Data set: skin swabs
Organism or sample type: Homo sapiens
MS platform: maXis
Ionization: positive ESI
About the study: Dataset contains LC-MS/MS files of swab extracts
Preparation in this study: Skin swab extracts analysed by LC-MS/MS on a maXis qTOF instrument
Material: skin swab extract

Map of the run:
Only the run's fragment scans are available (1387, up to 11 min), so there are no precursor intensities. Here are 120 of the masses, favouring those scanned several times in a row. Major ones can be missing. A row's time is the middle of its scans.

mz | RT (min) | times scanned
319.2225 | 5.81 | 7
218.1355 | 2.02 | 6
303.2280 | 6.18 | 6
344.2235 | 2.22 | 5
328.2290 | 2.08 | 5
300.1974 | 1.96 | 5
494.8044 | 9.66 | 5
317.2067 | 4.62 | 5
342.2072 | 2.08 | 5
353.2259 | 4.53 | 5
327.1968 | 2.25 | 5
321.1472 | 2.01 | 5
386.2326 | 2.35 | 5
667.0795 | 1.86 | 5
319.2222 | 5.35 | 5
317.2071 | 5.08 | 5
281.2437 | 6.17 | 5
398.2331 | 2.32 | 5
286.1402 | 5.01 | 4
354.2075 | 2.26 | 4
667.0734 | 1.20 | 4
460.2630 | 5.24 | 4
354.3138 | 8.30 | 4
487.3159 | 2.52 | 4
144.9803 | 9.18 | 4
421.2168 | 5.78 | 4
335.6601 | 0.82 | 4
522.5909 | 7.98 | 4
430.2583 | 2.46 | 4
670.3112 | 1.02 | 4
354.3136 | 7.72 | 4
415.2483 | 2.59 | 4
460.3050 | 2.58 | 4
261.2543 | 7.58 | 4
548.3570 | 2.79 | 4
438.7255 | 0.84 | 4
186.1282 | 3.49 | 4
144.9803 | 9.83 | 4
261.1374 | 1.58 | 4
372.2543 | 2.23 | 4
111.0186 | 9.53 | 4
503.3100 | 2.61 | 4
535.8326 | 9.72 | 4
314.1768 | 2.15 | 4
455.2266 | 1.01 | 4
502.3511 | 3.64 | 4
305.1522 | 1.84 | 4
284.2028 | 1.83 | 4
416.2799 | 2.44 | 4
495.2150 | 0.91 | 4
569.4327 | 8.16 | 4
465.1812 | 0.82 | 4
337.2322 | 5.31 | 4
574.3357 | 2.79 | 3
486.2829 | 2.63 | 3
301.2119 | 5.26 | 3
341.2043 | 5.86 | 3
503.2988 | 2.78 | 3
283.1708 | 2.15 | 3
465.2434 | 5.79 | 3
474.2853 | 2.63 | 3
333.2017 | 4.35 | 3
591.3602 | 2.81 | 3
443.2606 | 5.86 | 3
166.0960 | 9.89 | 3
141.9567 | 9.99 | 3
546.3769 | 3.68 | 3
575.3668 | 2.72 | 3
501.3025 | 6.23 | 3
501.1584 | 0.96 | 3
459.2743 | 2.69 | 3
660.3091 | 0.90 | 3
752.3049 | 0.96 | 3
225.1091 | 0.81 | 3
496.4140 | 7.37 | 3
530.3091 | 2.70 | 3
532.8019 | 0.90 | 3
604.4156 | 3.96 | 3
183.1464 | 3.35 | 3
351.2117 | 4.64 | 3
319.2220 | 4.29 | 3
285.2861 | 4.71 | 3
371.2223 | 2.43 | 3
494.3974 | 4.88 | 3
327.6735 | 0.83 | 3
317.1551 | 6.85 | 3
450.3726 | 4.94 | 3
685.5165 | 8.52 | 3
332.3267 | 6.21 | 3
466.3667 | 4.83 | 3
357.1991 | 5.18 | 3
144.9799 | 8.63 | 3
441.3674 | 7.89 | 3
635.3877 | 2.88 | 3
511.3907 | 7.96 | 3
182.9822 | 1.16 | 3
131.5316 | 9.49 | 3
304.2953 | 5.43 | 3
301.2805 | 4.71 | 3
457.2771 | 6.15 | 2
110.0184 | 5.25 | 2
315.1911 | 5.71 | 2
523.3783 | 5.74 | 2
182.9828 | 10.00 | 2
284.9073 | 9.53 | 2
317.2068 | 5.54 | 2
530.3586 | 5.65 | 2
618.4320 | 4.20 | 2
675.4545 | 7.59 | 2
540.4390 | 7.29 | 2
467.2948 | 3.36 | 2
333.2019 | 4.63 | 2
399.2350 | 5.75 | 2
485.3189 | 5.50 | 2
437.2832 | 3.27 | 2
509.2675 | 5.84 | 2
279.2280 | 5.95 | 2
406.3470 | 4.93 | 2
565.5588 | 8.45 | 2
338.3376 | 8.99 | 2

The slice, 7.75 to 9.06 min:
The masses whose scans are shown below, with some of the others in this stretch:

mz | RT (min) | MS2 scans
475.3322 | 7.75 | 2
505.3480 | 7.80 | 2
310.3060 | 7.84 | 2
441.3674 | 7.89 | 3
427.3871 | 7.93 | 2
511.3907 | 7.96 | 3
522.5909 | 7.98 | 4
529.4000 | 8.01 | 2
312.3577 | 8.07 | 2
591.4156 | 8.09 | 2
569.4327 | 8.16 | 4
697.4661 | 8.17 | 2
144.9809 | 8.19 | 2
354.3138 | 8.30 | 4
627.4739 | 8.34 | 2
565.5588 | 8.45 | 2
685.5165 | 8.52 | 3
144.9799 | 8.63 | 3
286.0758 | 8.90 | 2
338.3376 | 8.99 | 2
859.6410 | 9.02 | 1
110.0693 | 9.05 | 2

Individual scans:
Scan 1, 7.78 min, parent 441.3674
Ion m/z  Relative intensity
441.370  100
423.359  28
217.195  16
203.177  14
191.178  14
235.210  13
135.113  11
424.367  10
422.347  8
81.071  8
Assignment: Ion formula probably C30H49O2+. A better scan would help confirm this.

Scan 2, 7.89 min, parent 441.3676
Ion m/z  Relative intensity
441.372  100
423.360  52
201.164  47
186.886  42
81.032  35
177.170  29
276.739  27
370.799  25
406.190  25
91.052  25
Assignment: Ion formula probably C30H49O2+. A better scan would help confirm this. Much of the strong signal is not assigned to this ion.

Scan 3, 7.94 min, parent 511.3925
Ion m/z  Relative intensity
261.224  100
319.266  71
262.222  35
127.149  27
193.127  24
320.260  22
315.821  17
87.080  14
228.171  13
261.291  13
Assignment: Low-mass fragments fit 127.149 C9H19+. Formula candidates: C29H55N2O3S+ 0.09.

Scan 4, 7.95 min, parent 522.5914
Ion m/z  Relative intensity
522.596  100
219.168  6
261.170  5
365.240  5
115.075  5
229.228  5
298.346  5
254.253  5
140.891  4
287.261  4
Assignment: Ion formula probably C36H76N+. A better scan would help confirm this.

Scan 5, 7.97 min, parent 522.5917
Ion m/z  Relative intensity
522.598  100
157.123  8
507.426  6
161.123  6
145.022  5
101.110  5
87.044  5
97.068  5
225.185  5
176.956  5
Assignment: Ion formula probably C36H76N+. A better scan would help confirm this.

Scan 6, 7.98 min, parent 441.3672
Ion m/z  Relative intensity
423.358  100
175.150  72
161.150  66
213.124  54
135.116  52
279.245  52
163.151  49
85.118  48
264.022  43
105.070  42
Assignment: Ion formula probably C30H49O2+. A better scan would help confirm this. Much of the strong signal is not assigned to this ion.

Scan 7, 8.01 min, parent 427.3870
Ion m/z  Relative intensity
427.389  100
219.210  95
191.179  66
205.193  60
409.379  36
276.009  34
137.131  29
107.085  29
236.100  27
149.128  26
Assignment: Mass differences fit H2O to 409.379. Formula candidates: C25H51N2O3+ 0.87. The first would be C25H50N2O3 as [M+H]+. Assuming C25H51N2O3+: assigned product ions: 409.379 C25H49N2O2+, 219.210 C16H27+, 191.179 C14H23+, 149.128 C6H17N2O2+, 137.131 C10H17+, 107.085 C8H11+.

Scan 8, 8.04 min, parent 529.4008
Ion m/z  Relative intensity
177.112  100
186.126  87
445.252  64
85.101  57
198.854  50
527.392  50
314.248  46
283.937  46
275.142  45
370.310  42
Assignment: Ion formula probably C28H58NaO7+. Another ion of the same compound would help confirm this.

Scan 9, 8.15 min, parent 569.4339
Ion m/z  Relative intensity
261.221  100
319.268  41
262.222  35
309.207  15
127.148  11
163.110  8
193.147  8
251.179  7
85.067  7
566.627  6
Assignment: Low-mass fragments fit 127.148 C9H19+.

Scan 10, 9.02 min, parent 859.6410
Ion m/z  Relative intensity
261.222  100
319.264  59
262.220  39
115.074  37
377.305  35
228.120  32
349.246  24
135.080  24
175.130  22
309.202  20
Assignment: Unknown.

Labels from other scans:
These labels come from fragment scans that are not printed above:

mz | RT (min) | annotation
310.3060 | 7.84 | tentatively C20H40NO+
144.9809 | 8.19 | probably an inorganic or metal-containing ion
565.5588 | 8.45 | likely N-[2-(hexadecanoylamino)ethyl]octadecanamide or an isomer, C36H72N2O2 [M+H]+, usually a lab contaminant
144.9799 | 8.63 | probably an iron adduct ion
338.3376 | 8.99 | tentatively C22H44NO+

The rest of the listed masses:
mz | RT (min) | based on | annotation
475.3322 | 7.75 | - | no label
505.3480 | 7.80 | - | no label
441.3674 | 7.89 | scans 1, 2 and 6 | tentatively C30H49O2+
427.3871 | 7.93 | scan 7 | no label
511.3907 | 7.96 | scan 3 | no label
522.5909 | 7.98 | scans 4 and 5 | tentatively C36H76N+
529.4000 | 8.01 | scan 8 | tentatively C28H58NaO7+
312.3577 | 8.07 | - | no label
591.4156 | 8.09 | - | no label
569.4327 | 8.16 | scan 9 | no label
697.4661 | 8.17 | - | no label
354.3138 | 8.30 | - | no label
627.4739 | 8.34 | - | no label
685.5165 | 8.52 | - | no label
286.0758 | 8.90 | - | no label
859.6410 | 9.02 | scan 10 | no label
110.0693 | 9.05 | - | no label